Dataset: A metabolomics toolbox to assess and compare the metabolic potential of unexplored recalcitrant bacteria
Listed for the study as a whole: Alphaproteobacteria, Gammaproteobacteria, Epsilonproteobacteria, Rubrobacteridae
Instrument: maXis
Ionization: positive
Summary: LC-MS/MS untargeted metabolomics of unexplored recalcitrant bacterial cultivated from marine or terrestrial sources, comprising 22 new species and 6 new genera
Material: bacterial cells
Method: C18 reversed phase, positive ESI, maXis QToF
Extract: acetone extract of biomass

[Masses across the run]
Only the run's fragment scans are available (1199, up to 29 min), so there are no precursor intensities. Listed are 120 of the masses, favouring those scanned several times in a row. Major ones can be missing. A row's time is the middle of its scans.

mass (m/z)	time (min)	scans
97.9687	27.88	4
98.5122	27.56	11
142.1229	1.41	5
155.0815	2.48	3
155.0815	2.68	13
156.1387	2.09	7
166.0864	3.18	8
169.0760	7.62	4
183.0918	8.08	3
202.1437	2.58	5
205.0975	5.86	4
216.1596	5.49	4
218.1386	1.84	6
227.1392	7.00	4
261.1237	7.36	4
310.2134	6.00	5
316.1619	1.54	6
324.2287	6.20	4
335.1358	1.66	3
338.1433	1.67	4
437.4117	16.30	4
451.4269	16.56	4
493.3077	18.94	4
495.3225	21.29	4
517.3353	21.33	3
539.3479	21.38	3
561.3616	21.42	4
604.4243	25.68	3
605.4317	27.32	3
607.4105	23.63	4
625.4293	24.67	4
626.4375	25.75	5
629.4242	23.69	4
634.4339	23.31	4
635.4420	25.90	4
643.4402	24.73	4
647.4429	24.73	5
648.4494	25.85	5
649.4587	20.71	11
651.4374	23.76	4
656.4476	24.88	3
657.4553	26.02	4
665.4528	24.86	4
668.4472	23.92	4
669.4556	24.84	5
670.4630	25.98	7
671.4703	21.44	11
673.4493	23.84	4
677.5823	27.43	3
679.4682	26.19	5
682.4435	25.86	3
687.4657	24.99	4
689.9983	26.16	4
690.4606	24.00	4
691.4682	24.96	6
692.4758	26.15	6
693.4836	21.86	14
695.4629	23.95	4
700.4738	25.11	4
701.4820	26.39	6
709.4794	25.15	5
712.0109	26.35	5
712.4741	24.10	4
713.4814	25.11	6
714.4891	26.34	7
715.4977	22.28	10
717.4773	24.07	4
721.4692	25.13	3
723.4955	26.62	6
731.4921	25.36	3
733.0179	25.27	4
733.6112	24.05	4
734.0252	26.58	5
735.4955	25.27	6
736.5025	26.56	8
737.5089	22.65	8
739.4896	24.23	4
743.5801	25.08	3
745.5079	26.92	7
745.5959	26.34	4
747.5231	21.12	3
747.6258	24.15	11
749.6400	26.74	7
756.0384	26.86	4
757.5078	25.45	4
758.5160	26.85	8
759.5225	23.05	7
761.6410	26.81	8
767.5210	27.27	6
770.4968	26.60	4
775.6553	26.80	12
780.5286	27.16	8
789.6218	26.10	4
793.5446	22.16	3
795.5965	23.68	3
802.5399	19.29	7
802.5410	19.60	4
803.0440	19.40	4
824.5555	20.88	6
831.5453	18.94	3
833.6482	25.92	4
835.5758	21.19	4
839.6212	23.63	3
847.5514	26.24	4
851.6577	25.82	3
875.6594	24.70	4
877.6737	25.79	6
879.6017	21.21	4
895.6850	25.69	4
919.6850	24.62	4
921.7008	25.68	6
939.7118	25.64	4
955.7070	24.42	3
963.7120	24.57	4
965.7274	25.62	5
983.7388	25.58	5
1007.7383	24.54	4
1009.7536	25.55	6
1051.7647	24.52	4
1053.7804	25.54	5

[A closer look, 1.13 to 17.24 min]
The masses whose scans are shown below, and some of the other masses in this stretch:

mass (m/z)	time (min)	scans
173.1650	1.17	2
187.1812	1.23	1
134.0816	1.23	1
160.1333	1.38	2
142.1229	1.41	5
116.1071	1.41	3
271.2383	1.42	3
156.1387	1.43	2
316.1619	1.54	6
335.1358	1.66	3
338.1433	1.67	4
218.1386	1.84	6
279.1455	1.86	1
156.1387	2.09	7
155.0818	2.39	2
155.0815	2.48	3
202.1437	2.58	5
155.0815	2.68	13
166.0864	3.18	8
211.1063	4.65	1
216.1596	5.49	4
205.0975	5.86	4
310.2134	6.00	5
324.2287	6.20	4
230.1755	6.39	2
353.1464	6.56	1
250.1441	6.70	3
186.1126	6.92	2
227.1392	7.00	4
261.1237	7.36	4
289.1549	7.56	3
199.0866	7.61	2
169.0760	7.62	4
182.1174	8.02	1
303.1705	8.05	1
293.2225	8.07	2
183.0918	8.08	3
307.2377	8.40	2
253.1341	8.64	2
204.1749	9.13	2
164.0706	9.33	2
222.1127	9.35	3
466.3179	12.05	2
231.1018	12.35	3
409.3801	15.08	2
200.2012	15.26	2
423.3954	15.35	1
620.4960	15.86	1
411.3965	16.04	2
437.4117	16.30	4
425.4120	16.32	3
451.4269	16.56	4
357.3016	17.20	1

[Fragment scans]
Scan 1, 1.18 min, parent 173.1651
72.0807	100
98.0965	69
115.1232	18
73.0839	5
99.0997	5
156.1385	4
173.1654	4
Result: Ion C9H21N2O+, likely [M+H]+ of C9H20N2O; structure open.
Peak formulas, by exact mass: m/z 72.0807 C4H10N+; m/z 98.0965 C6H12N+ (loss of C3H9NO); m/z 115.1232 C6H15N2+ (loss of C3H6O); m/z 156.1385 C9H18NO+ (loss of NH3); m/z 173.1654 precursor
Chance of each structure for C9H20N2O [M+H]+: CC(=O)CC(C)NCCCCN: 0.20; none of these: 0.80

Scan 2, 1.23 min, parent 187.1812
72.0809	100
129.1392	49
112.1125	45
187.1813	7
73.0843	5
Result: Ion C10H23N2O+, likely [M+H]+ of C10H22N2O; structure open.
Peak formulas, by exact mass: m/z 72.0809 C4H10N+; m/z 112.1125 C7H14N+ (loss of C3H9NO); m/z 129.1392 C7H17N2+ (loss of C3H6O); m/z 187.1813 precursor

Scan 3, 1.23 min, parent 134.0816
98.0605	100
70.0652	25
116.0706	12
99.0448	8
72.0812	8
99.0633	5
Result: Ion C5H12NO3+, likely [M+H]+ of C5H11NO3; structure open.
Peak formulas, by exact mass: m/z 70.0652 C4H8N+ (loss of CH2O2 + H2O); m/z 72.0812 C4H10N+ (loss of CH2O3); m/z 98.0605 C5H8NO+ (loss of 2 H2O); m/z 99.0448 C5H7O2+ (loss of H2O + NH3); m/z 116.0706 C5H10NO2+ (loss of H2O)

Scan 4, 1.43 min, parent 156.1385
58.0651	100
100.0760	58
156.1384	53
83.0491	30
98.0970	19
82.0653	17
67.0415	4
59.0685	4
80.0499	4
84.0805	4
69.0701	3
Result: Composition C9H18NO+; not identified further.
Peak formulas, by exact mass: m/z 58.0651 C3H8N+ (loss of C6H10O); m/z 82.0653 C5H8N+ (loss of C4H10O); m/z 83.0491 C5H7O+ (loss of C4H11N); m/z 98.0970 C6H12N+ (loss of C3H6O); m/z 100.0760 C5H10NO+ (loss of C4H8); m/z 156.1384 precursor

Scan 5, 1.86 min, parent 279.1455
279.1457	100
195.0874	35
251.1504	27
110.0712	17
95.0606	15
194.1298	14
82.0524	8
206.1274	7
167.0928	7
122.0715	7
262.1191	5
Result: Ion C13H19N4O3+, likely [M+H]+ of C13H18N4O3; structure open. Class: Carboxylic acids and derivatives.
Peak formulas, by exact mass: m/z 95.0606 C5H7N2+; m/z 110.0712 C5H8N3+; m/z 122.0715 C6H8N3+; m/z 167.0928 C7H11N4O+; m/z 194.1298 C10H16N3O+ (loss of C3H3NO2); m/z 195.0874 C8H11N4O2+ (loss of C5H8O); m/z 251.1504 C12H19N4O2+ (loss of CO); m/z 262.1191 C13H16N3O3+ (loss of NH3); m/z 279.1457 precursor

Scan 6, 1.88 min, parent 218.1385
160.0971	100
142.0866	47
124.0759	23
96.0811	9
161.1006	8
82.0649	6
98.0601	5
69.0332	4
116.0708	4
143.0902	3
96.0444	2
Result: Composition C10H20NO4+; not identified further.
Peak formulas, by exact mass: m/z 82.0649 C5H8N+; m/z 96.0811 C6H10N+; m/z 98.0601 C5H8NO+; m/z 124.0759 C7H10NO+; m/z 142.0866 C7H12NO2+ (loss of C3H8O2); m/z 160.0971 C7H14NO3+ (loss of C3H6O)

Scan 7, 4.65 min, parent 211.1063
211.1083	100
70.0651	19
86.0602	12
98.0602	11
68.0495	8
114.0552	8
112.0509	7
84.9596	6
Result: Ion C10H15N2O3+, likely [M+H]+ of C10H14N2O3; structure open. Class: Carboxylic acids and derivatives.
Peak formulas, by exact mass: m/z 68.0495 C4H6N+; m/z 70.0651 C4H8N+; m/z 86.0602 C4H8NO+; m/z 98.0602 C5H8NO+; m/z 114.0552 C5H8NO2+ (loss of C5H7NO); m/z 211.1083 precursor
Chance of each structure for C10H14N2O3 [M+H]+: Cyclic-Pro-hyp, O=C1C2CC(O)CN2C(=O)C2CCCN12: 0.47; none of these: 0.53

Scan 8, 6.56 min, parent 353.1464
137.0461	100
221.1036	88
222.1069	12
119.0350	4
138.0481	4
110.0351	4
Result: Ion C15H21N4O6+, likely [M+H]+ of C15H20N4O6; structure open. Class: Purine nucleosides.
Peak formulas, by exact mass: m/z 110.0351 C4H4N3O+; m/z 119.0350 C5H3N4+; m/z 137.0461 C5H5N4O+; m/z 221.1036 C10H13N4O2+

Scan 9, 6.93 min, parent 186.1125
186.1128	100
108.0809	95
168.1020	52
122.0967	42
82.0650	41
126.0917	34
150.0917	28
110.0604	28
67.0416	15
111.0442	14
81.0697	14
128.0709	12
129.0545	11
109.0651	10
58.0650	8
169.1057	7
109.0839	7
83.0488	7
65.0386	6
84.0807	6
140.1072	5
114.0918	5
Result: Composition C9H16NO3+; not identified further.
Peak formulas, by exact mass: m/z 58.0650 C3H8N+; m/z 65.0386 C5H5+; m/z 81.0697 C6H9+; m/z 82.0650 C5H8N+; m/z 83.0488 C5H7O+; m/z 84.0807 C5H10N+; m/z 108.0809 C7H10N+ (loss of C2H6O3); m/z 109.0651 C7H9O+ (loss of C2H7NO2); m/z 110.0604 C6H8NO+ (loss of C3H8O2); m/z 111.0442 C6H7O2+ (loss of C3H9NO); m/z 114.0918 C6H12NO+ (loss of C3H4O2); m/z 122.0967 C8H12N+ (loss of CH2O2 + H2O); m/z 126.0917 C7H12NO+ (loss of C2H4O2); m/z 128.0709 C6H10NO2+ (loss of C3H6O); m/z 129.0545 C6H9O3+ (loss of C3H7N); m/z 140.1072 C8H14NO+ (loss of CH2O2); m/z 150.0917 C9H12NO+ (loss of 2 H2O); m/z 168.1020 C9H14NO2+ (loss of H2O); m/z 186.1128 precursor

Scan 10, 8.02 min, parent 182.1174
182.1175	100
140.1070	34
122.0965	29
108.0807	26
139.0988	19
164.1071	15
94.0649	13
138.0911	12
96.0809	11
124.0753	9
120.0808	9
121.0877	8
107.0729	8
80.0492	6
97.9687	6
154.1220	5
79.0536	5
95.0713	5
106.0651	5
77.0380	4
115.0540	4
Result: Ion C10H16NO2+, likely [M+H]+ of C10H15NO2; structure open.
Peak formulas, by exact mass: m/z 77.0380 C6H5+; m/z 79.0536 C6H7+; m/z 80.0492 C5H6N+; m/z 94.0649 C6H8N+ (loss of C4H8O2); m/z 96.0809 C6H10N+ (loss of C4H6O2); m/z 106.0651 C7H8N+ (loss of C3H8O2); m/z 107.0729 C7H9N+•; m/z 108.0807 C7H10N+ (loss of C3H6O2); m/z 115.0540 C9H7+; m/z 120.0808 C8H10N+ (loss of C2H6O2); m/z 122.0965 C8H12N+ (loss of C2H4O2); m/z 124.0753 C7H10NO+ (loss of C3H6O); m/z 138.0911 C8H12NO+ (loss of C2H4O); m/z 140.1070 C8H14NO+ (loss of C2H2O); m/z 154.1220 C9H16NO+ (loss of CO); m/z 164.1071 C10H14NO+ (loss of H2O); m/z 182.1175 precursor

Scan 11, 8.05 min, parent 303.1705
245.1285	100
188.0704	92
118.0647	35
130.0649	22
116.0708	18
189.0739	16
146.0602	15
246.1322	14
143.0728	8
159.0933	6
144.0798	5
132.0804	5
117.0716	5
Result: Ion C17H23N2O3+, likely [M+H]+ of C17H22N2O3; structure open. Class: Carboxylic acids and derivatives.
Peak formulas, by exact mass: m/z 116.0708 C5H10NO2+; m/z 118.0647 C8H8N+; m/z 130.0649 C9H8N+; m/z 132.0804 C9H10N+; m/z 146.0602 C9H8NO+; m/z 188.0704 C11H10NO2+; m/z 245.1285 C14H17N2O2+ (loss of C3H6O)

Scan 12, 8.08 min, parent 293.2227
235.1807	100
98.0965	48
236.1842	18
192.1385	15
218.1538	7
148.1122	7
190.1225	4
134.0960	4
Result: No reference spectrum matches. Formula candidates: C17H29N2O2+ 0.81. Top candidate: [M+H]+ of C17H28N2O2. If C17H29N2O2+: fragment formulas: 235.1807 C14H23N2O+, 218.1538 C14H20NO+, 192.1385 C12H18NO+, 190.1225 C12H16NO+, 148.1122 C10H14N+, 134.0960 C9H12N+, 98.0965 C6H12N+.

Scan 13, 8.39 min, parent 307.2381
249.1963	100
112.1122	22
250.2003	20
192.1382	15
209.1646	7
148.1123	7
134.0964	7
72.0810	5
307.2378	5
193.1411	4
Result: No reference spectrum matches. Formula candidates: C18H31N2O2+ 0.78. Top candidate: [M+H]+ of C18H30N2O2. If C18H31N2O2+: assigned ions: 249.1963 C15H25N2O+, 209.1646 C12H21N2O+, 192.1382 C12H18NO+, 148.1123 C10H14N+, 134.0964 C9H12N+, 112.1122 C7H14N+, 72.0810 C4H10N+.

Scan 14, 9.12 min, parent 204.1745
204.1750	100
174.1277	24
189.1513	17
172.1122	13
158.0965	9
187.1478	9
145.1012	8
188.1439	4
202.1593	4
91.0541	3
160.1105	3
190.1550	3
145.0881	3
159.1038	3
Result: Composition C14H22N+; not identified further.
Peak formulas, by exact mass: m/z 91.0541 C7H7+; m/z 145.1012 C11H13+ (loss of C3H9N); m/z 174.1277 C12H16N+ (loss of C2H6); m/z 187.1478 C14H19+ (loss of NH3); m/z 188.1439 C13H18N+ (loss of CH4); m/z 189.1513 C13H19N+•; m/z 204.1750 precursor

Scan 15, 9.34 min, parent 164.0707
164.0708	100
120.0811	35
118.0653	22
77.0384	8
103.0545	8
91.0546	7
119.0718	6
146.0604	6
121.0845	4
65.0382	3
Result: Composition C9H10NO2+; not identified further.
Peak formulas, by exact mass: m/z 65.0382 C5H5+ (loss of C4H5NO2); m/z 77.0384 C6H5+ (loss of C3H5NO2); m/z 91.0546 C7H7+ (loss of C2H3NO2); m/z 103.0545 C8H7+ (loss of CH3NO2); m/z 118.0653 C8H8N+ (loss of CH2O2); m/z 120.0811 C8H10N+ (loss of CO2); m/z 146.0604 C9H8NO+ (loss of H2O); m/z 164.0708 precursor

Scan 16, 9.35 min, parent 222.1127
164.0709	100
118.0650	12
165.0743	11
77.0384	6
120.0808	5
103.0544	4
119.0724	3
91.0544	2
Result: Ion C12H16NO3+, likely [M+H]+ of C12H15NO3; structure open.
Peak formulas, by exact mass: m/z 77.0384 C6H5+; m/z 103.0544 C8H7+; m/z 118.0650 C8H8N+; m/z 120.0808 C8H10N+; m/z 164.0709 C9H10NO2+ (loss of C3H6O)
Chance of each structure for C12H15NO3 [M+H]+: CC(=O)CC(C)Nc1ccc(C(=O)O)cc1 (in silico): 0.12; none of these: 0.88

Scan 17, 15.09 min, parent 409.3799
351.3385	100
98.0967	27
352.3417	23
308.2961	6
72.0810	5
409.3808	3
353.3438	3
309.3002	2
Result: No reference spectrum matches. Formula candidates: C25H49N2O2+ 0.83. If C25H49N2O2+: fragments: 351.3385 C22H43N2O+, 308.2961 C20H38NO+, 98.0967 C6H12N+, 72.0810 C4H10N+.

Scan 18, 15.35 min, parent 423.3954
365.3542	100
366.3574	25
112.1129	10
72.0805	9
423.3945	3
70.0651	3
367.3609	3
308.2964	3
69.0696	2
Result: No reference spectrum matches. Formula candidates: C26H51N2O2+ 0.79. If C26H51N2O2+: fragments: 365.3542 C23H45N2O+, 112.1129 C7H14N+, 72.0805 C4H10N+.

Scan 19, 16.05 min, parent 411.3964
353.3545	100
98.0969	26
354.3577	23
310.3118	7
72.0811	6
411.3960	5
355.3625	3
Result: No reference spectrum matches. Formula candidates: C25H51N2O2+ 0.43. Low-mass fragments fit 98.0969 C6H12N+, 72.0811 C4H10N+.

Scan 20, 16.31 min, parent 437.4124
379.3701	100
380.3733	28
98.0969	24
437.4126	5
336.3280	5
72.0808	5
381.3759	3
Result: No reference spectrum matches. Formula candidates: C27H53N2O2+ 0.40. Low-mass fragments fit 98.0969 C6H12N+.

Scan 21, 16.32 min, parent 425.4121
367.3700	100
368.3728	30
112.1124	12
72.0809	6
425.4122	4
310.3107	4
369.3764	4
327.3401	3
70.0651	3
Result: Tentative composition C26H53N2O2+.
Peak formulas, by exact mass: m/z 72.0809 C4H10N+; m/z 112.1124 C7H14N+; m/z 367.3700 C23H47N2O+ (loss of C3H6O); m/z 425.4122 precursor

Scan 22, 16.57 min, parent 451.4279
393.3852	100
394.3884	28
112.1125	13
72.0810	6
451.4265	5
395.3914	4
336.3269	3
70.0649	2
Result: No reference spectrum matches. Formula candidates: C28H55N2O2+ 0.49. Low-mass fragments fit 112.1125 C7H14N+, 72.0810 C4H10N+.

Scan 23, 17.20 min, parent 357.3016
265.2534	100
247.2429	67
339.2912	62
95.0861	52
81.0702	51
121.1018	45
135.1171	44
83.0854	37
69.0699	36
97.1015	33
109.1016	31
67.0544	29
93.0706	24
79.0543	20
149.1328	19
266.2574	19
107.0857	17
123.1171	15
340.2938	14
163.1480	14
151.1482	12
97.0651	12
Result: Lipid MG 18:1 (C21H40O4, [M+H]+), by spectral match.
Peak formulas, by exact mass: m/z 67.0544 C5H7+; m/z 69.0699 C5H9+; m/z 79.0543 C6H7+; m/z 81.0702 C6H9+; m/z 83.0854 C6H11+; m/z 93.0706 C7H9+; m/z 95.0861 C7H11+; m/z 97.0651 C6H9O+; m/z 97.1015 C7H13+; m/z 107.0857 C8H11+; m/z 109.1016 C8H13+; m/z 121.1018 C9H13+; m/z 123.1171 C9H15+; m/z 135.1171 C10H15+; m/z 149.1328 C11H17+; m/z 151.1482 C11H19+; m/z 163.1480 C12H19+; m/z 247.2429 C18H31+; m/z 265.2534 C18H33O+ (loss of C3H8O3); m/z 339.2912 C21H39O3+ (loss of H2O)

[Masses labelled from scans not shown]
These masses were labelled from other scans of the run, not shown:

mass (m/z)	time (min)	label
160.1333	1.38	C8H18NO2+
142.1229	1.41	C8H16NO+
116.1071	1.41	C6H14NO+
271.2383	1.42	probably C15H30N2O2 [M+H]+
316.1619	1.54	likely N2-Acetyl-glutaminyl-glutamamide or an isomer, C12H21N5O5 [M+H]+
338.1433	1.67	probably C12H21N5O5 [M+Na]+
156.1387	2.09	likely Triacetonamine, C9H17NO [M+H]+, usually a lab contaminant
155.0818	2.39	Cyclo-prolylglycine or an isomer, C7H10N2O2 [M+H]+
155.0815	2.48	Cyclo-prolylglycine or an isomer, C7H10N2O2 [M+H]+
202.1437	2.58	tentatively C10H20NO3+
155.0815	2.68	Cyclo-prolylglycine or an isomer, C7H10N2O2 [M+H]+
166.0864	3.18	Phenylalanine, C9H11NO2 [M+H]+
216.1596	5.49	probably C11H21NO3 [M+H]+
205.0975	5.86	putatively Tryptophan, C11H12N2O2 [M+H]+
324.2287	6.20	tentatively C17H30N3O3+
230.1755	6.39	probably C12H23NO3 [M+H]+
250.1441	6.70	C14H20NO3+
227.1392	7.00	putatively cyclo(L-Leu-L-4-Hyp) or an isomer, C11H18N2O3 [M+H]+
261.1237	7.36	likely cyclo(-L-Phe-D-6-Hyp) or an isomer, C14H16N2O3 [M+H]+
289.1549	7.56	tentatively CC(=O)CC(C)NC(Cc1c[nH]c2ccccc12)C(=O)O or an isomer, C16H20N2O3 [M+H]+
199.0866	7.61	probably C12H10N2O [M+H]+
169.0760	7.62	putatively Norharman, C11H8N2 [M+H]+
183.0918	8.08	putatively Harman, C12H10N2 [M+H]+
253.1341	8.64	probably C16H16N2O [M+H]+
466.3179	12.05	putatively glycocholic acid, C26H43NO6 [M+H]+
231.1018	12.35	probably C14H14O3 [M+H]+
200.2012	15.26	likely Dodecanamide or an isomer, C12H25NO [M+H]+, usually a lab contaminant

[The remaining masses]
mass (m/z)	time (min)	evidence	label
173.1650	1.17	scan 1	probably C9H20N2O [M+H]+
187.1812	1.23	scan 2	probably C10H22N2O [M+H]+
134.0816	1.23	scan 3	probably C5H11NO3 [M+H]+
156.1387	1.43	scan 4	C9H18NO+
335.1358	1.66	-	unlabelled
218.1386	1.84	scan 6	C10H20NO4+
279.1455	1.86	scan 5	probably C13H18N4O3 [M+H]+
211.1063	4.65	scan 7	probably C10H14N2O3 [M+H]+
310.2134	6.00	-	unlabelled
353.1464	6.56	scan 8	probably C15H20N4O6 [M+H]+
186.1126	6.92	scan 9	C9H16NO3+
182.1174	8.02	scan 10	probably C10H15NO2 [M+H]+
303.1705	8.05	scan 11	probably C17H22N2O3 [M+H]+
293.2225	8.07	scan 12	unlabelled
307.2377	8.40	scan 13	unlabelled
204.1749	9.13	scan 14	C14H22N+
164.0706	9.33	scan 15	C9H10NO2+
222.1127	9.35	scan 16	probably C12H15NO3 [M+H]+
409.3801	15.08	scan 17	unlabelled
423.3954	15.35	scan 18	unlabelled
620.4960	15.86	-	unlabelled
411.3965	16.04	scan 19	unlabelled
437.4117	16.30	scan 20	unlabelled
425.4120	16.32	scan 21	tentatively C26H53N2O2+
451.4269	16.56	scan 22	unlabelled
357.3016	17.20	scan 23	putatively MG 18:1, C21H40O4 [M+H]+